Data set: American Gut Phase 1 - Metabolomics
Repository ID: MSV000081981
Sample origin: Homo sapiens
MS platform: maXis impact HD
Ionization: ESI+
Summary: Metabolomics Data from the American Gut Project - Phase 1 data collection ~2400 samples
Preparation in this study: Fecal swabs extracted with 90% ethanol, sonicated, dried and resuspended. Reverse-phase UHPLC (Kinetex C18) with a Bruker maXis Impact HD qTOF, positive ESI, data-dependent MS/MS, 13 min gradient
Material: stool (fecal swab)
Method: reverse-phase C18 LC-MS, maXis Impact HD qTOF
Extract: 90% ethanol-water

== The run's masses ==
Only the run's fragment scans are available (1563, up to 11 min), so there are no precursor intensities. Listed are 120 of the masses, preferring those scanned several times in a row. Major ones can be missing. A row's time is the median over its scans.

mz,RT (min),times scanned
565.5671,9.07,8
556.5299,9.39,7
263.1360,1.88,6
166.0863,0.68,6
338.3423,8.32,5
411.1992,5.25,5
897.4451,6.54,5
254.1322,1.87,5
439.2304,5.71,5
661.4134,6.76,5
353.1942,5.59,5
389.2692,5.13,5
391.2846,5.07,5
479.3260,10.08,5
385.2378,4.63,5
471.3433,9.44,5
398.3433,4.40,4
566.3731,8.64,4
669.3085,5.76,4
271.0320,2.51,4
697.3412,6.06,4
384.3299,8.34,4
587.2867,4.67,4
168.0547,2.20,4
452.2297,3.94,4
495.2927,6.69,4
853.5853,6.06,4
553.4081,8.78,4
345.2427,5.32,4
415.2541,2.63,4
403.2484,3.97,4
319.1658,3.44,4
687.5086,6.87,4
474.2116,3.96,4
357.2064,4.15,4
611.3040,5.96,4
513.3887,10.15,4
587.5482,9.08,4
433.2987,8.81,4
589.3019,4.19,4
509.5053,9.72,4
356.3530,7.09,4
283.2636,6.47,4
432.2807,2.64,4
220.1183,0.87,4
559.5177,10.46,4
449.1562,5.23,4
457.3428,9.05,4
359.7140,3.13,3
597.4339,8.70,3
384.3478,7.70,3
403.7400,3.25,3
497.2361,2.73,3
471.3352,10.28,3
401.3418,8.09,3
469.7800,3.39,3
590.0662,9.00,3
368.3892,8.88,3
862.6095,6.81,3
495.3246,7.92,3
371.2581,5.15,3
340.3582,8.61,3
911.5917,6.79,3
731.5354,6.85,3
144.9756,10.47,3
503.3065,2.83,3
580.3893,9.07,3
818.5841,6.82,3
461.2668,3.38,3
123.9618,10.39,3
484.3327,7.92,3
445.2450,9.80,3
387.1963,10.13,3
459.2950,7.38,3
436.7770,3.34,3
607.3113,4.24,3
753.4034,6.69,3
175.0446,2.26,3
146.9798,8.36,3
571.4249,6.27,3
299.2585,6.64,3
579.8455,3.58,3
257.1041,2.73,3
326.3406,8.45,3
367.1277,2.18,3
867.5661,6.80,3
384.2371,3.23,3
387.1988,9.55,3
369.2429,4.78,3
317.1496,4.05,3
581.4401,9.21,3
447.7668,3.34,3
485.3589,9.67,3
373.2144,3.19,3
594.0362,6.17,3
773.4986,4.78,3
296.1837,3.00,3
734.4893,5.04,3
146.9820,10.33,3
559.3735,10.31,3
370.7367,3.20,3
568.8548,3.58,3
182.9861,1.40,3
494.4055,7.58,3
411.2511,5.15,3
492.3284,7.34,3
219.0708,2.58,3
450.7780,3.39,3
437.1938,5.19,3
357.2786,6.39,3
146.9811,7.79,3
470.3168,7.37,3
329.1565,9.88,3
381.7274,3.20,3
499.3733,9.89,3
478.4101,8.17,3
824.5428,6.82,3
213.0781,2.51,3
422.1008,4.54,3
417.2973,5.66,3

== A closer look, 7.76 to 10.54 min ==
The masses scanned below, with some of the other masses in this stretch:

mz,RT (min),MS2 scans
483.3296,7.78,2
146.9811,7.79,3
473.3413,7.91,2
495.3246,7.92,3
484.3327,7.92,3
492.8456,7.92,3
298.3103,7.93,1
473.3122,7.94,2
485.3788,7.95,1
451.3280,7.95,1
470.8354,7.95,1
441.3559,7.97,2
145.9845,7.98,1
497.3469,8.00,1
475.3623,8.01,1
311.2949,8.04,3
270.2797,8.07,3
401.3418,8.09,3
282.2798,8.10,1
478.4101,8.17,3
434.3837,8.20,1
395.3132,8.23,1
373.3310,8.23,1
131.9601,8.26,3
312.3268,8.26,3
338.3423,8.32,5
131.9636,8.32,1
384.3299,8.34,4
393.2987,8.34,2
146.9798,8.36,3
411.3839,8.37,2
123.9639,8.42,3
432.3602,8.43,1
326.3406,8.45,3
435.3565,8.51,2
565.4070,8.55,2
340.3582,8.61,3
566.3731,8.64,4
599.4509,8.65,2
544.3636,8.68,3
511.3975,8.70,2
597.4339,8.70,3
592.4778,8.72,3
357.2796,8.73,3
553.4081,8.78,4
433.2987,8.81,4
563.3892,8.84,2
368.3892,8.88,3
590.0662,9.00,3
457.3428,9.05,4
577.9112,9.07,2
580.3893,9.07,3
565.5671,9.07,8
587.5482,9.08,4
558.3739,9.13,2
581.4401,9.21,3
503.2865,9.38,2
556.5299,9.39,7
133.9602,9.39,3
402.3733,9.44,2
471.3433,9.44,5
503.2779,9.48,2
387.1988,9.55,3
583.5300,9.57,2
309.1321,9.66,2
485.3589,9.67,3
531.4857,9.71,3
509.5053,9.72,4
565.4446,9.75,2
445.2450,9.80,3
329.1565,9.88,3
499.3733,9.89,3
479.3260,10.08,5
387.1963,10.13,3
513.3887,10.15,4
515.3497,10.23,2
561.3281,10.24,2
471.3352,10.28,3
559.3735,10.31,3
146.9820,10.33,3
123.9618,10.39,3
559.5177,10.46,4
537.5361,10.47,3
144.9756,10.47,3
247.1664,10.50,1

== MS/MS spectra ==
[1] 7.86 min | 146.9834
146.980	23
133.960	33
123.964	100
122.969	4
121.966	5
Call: Reads as inorganic or metal-containing ion.

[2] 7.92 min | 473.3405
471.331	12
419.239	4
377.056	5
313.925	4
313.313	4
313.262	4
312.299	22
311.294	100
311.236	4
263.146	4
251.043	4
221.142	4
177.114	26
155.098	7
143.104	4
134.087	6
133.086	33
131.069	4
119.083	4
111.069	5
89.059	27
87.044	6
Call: [M+Na]+ of C31H46O2; a weak lead is Phylloquinone, CC(=CCC1=C(C)C(=O)c2ccccc2C1=O)CCCC(C)CCCC(C)CCCC(C)C or something close to it. This scan alone may not settle the call.
Annotated peaks:
- 87.044 C4H7O2+
- 311.294 C20H39O2+

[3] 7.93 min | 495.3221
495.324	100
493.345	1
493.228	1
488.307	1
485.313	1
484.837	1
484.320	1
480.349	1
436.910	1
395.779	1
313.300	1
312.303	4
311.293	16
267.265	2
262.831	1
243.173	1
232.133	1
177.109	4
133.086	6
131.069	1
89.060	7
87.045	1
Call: Elutes with scan 2, and the two masses fit one molecule, C31H46O2, as [M+Na]+ there and [M+2Na-H]+ here. Going by this scan only: Small ions: 133.086 C6H13O3+, 89.060 C4H9O2+. Possible markers: 133.086 (polyethylene glycol unit), 89.060 (polyethylene glycol unit).

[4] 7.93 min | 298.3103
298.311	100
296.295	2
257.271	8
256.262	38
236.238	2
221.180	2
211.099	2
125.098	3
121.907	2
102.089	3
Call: Likely formula C19H39NO ([M+H]+, ion C19H40NO+). Class: Fatty Acyls.
Ranked candidates for C19H39NO [M+H]+:
- Hexadecanoic acid propylamide, CCCCCCCCCCCCCCCC(=O)NCCC: 15%
- Palmitoylisopropylamide, CCCCCCCCCCCCCCCC(=O)NC(C)C: 9%
- not listed: 76%
Annotated peaks:
- 236.238 C16H30N+
- 256.262 C16H34NO+
- 298.311 C19H40NO+ (precursor)

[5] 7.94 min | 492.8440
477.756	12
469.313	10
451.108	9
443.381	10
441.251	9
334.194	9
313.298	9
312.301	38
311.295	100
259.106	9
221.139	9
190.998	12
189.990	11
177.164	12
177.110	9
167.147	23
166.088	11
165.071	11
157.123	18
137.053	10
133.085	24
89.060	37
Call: Small ions: 157.123 C9H17O2+, 89.060 C4H9O2+. Possible markers: 89.060 (polyethylene glycol unit).

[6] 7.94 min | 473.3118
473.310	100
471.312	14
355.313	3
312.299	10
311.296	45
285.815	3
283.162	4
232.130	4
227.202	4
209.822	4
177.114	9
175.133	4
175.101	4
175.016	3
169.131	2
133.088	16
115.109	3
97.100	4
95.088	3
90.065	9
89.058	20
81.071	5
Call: Best ion formula, uncertain: C25H45O8+. This scan alone may not settle the call.

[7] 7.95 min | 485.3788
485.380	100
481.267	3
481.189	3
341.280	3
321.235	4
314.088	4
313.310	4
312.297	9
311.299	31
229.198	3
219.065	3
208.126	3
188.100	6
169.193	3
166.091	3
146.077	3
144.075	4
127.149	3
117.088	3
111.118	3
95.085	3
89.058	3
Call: Best ion formula, uncertain: C26H54NaO6+. Another ion of the same compound would help confirm this.

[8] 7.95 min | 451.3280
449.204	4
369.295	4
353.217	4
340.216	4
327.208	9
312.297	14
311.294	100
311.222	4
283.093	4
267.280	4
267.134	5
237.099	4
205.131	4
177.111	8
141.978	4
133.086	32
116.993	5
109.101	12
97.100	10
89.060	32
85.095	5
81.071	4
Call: Small ions: 133.086 C6H13O3+, 109.101 C8H13+, 97.100 C7H13+, 89.060 C4H9O2+. Possible markers: 133.086 (polyethylene glycol unit), 89.060 (polyethylene glycol unit). Tentative formulas, best first: C23H47O8+, score 0.25.

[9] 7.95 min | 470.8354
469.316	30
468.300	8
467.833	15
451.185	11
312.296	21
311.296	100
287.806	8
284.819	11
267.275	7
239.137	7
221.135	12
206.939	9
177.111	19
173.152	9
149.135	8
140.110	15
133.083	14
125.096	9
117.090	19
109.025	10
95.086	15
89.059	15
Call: Small ions: 125.096 C8H13O+, 95.086 C7H11+, 89.059 C4H9O2+. Possible markers: 89.059 (polyethylene glycol unit).

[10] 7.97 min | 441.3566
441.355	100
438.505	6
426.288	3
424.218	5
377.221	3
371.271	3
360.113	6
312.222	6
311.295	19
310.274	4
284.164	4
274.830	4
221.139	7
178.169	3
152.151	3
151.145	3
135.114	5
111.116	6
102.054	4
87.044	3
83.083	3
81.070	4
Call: Best ion formula, uncertain: C26H49O5+. This scan alone may not settle the call.

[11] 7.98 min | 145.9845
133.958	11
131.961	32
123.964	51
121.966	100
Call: Reads as inorganic or metal-containing ion.

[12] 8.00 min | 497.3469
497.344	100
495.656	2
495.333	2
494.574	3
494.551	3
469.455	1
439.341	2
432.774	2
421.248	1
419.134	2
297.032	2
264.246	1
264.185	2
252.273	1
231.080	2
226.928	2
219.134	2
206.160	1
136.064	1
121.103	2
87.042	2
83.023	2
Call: Best ion formula, uncertain: C28H49O7+. This scan alone may not settle the call.

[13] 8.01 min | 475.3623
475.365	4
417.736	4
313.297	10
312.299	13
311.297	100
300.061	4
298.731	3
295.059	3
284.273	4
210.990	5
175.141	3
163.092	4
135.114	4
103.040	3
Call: Best ion formula, uncertain: C26H51O7+. This scan alone may not settle the call.

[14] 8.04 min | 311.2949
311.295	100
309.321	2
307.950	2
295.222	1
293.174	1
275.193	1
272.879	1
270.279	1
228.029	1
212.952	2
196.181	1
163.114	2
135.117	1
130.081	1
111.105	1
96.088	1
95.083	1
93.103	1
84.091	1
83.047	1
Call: Best ion formula, uncertain: C20H39O2+. This scan alone may not settle the call.

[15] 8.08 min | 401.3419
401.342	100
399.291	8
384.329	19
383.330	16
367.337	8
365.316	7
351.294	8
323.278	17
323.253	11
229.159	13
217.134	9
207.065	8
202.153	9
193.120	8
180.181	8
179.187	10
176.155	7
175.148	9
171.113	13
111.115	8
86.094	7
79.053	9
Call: Best ion formula, uncertain: C27H45O2+.

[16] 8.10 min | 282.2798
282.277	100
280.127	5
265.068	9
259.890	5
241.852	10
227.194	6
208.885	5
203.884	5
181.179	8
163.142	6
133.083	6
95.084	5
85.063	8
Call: Best ion formula, uncertain: C18H36NO+. This scan alone may not settle the call.

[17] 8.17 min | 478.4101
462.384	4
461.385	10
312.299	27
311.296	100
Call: The ion is C26H56NO6+. Some main peaks are unassigned, so the spectrum may be mixed.

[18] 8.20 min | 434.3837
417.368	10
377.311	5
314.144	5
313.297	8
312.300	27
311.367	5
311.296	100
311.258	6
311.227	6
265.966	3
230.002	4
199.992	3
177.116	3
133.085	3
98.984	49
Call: The ion is C24H52NO5+. Some main peaks are unassigned, so the spectrum may be mixed.

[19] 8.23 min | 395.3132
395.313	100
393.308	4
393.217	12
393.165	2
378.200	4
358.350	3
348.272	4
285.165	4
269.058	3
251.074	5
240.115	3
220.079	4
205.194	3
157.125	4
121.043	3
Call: Best ion formula, uncertain: C24H43O4+. This scan alone may not settle the call.

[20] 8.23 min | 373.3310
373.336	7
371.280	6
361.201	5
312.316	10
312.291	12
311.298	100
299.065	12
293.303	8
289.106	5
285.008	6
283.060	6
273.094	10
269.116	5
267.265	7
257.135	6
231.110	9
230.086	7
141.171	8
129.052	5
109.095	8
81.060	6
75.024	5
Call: Best ion formula, uncertain: C22H45O4+. Some main peaks are unassigned, so the spectrum may be mixed.

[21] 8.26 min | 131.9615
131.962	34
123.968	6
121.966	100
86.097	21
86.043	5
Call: Reads as inorganic or metal-containing ion. This scan alone may not settle the call.

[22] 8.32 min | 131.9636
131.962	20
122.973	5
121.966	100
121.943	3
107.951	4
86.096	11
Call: Reads as inorganic or metal-containing ion.

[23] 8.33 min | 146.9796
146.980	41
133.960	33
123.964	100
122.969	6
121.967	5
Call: Reads as inorganic or metal-containing ion.

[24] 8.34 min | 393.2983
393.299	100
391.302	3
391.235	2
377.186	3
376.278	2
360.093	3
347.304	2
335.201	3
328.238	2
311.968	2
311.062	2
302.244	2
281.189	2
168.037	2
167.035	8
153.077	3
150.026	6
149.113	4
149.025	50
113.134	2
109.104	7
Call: Best ion formula, uncertain: C24H41O4+. This scan alone may not settle the call.

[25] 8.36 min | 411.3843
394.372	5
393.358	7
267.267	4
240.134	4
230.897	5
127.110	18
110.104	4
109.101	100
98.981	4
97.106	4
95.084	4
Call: Likely formula C26H50O3 ([M+H]+, ion C26H51O3+). This scan alone may not settle the call.
Ranked candidates for C26H50O3 [M+H]+:
- 4-(oxolan-2-yl)butan-2-yl octadecanoate, CCCCCCCCCCCCCCCCCC(=O)OC(C)CCC1CCCO1: 9%
- 6-(oxiran-2-yl)hexyl octadecanoate, CCCCCCCCCCCCCCCCCC(=O)OCCCCCCC1CO1: 3%
- not listed: 88%
Annotated peaks:
- 109.101 C8H13+

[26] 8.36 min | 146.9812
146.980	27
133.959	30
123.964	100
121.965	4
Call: Reads as inorganic or metal-containing ion.

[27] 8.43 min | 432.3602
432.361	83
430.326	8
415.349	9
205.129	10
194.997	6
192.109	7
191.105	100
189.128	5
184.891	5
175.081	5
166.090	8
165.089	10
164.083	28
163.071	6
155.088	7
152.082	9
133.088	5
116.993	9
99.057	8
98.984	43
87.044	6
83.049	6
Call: Small ions: 87.044 C4H7O2+, 83.049 C5H7O+.

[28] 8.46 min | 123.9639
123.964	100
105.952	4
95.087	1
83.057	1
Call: Reads as inorganic or metal-containing ion. This scan alone may not settle the call.

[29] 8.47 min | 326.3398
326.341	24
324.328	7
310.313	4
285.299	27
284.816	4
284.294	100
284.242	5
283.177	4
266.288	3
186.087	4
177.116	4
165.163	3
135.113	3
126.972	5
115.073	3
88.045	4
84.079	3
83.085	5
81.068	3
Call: The ion is C21H44NO+. This scan alone may not settle the call.
Ranked candidates for C21H43NO [M+H]+:
- N-propyloctadecanamide, CCCCCCCCCCCCCCCCCC(=O)NCCC: 14%
- not listed: 86%
Annotated peaks:
- 83.085 C6H11+
- 284.294 C18H38NO+
- 326.341 C21H44NO+ (precursor)

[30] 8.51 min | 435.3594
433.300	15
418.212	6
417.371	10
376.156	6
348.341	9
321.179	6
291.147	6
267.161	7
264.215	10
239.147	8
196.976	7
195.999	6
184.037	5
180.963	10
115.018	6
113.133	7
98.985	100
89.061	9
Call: The ion is C24H52O4P+.

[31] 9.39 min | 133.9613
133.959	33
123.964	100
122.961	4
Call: Reads as inorganic or metal-containing ion. This scan alone may not settle the call.

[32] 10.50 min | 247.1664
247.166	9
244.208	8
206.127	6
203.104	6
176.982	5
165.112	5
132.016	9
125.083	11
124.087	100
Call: Best ion formula, uncertain: C12H19N6+. This scan alone may not settle the call.
Annotated peaks:
- 124.087 C6H10N3+
- 203.104 C9H11N6+
- 247.166 C12H19N6+ (precursor)

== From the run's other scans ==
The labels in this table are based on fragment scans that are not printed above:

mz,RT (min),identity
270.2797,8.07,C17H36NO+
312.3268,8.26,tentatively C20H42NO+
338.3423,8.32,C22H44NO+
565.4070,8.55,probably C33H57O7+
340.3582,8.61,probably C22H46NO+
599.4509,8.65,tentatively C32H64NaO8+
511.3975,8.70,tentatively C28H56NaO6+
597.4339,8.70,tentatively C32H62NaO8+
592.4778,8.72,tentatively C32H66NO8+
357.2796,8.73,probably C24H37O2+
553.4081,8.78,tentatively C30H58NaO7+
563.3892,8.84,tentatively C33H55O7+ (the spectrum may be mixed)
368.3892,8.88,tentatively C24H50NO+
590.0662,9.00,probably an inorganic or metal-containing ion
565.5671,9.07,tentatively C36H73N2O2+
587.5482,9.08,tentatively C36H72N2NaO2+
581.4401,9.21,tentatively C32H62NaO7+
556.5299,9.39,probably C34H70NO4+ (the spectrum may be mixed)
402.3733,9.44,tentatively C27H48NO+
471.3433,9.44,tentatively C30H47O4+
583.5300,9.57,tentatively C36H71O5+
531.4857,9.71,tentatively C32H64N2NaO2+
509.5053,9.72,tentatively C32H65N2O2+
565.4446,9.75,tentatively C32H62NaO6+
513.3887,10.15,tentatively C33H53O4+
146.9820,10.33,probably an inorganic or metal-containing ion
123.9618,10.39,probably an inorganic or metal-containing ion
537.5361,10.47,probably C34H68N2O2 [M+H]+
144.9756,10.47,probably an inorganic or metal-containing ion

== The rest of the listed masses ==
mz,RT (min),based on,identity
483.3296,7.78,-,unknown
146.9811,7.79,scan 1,probably an inorganic or metal-containing ion
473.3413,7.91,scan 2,"tentatively Phylloquinone or an isomer, C31H46O2 [M+Na]+"
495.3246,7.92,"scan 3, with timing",probably [M+2Na-H]+ of the molecule that gives 473.3413 (tentatively Phylloquinone or an isomer)
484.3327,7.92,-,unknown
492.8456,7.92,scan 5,unknown
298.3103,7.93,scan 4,probably C19H39NO [M+H]+
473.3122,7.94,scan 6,tentatively C25H45O8+
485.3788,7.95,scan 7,tentatively C26H54NaO6+
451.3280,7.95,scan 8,unknown
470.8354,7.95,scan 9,unknown
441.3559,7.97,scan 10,tentatively C26H49O5+
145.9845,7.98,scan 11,probably an inorganic or metal-containing ion
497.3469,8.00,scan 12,tentatively C28H49O7+
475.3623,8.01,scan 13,tentatively C26H51O7+
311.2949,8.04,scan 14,tentatively C20H39O2+
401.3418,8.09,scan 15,tentatively C27H45O2+
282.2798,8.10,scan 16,tentatively C18H36NO+
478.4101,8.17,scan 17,probably C26H56NO6+ (the spectrum may be mixed)
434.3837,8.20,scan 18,probably C24H52NO5+ (the spectrum may be mixed)
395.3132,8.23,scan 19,tentatively C24H43O4+
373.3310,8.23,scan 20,tentatively C22H45O4+ (the spectrum may be mixed)
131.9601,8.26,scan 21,probably an inorganic or metal-containing ion
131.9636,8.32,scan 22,probably an inorganic or metal-containing ion
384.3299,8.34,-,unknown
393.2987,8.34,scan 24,tentatively C24H41O4+
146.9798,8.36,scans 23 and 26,probably an inorganic or metal-containing ion
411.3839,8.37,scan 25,probably C26H50O3 [M+H]+
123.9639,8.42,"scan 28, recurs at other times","probably an inorganic or metal-containing ion (perhaps background, or a peak's tail)"
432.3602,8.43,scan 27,unknown
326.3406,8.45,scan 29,probably C21H44NO+
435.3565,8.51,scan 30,probably C24H52O4P+
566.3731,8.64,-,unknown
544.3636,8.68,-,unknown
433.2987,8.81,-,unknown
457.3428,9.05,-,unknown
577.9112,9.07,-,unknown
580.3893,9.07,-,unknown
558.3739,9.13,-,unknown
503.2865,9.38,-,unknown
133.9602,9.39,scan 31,probably an inorganic or metal-containing ion
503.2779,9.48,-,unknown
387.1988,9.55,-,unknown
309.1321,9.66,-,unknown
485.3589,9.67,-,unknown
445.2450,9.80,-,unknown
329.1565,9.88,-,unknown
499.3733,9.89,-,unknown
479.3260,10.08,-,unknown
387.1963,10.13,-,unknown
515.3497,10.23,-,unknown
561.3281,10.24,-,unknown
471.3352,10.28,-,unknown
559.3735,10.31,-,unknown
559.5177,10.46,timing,probably [M+Na]+ of the molecule that gives 537.5361 (C34H68N2O2)
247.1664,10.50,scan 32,tentatively C12H19N6+

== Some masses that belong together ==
- At 7.91 min, 2 masses probably come from one molecule, tentatively Phylloquinone or an isomer (C31H46O2): 473.3413 [M+Na]+ and 495.3246 [M+2Na-H]+.
- At 10.47 min, 2 masses probably come from one molecule, C34H68N2O2: 537.5361 [M+H]+ and 559.5177 [M+Na]+.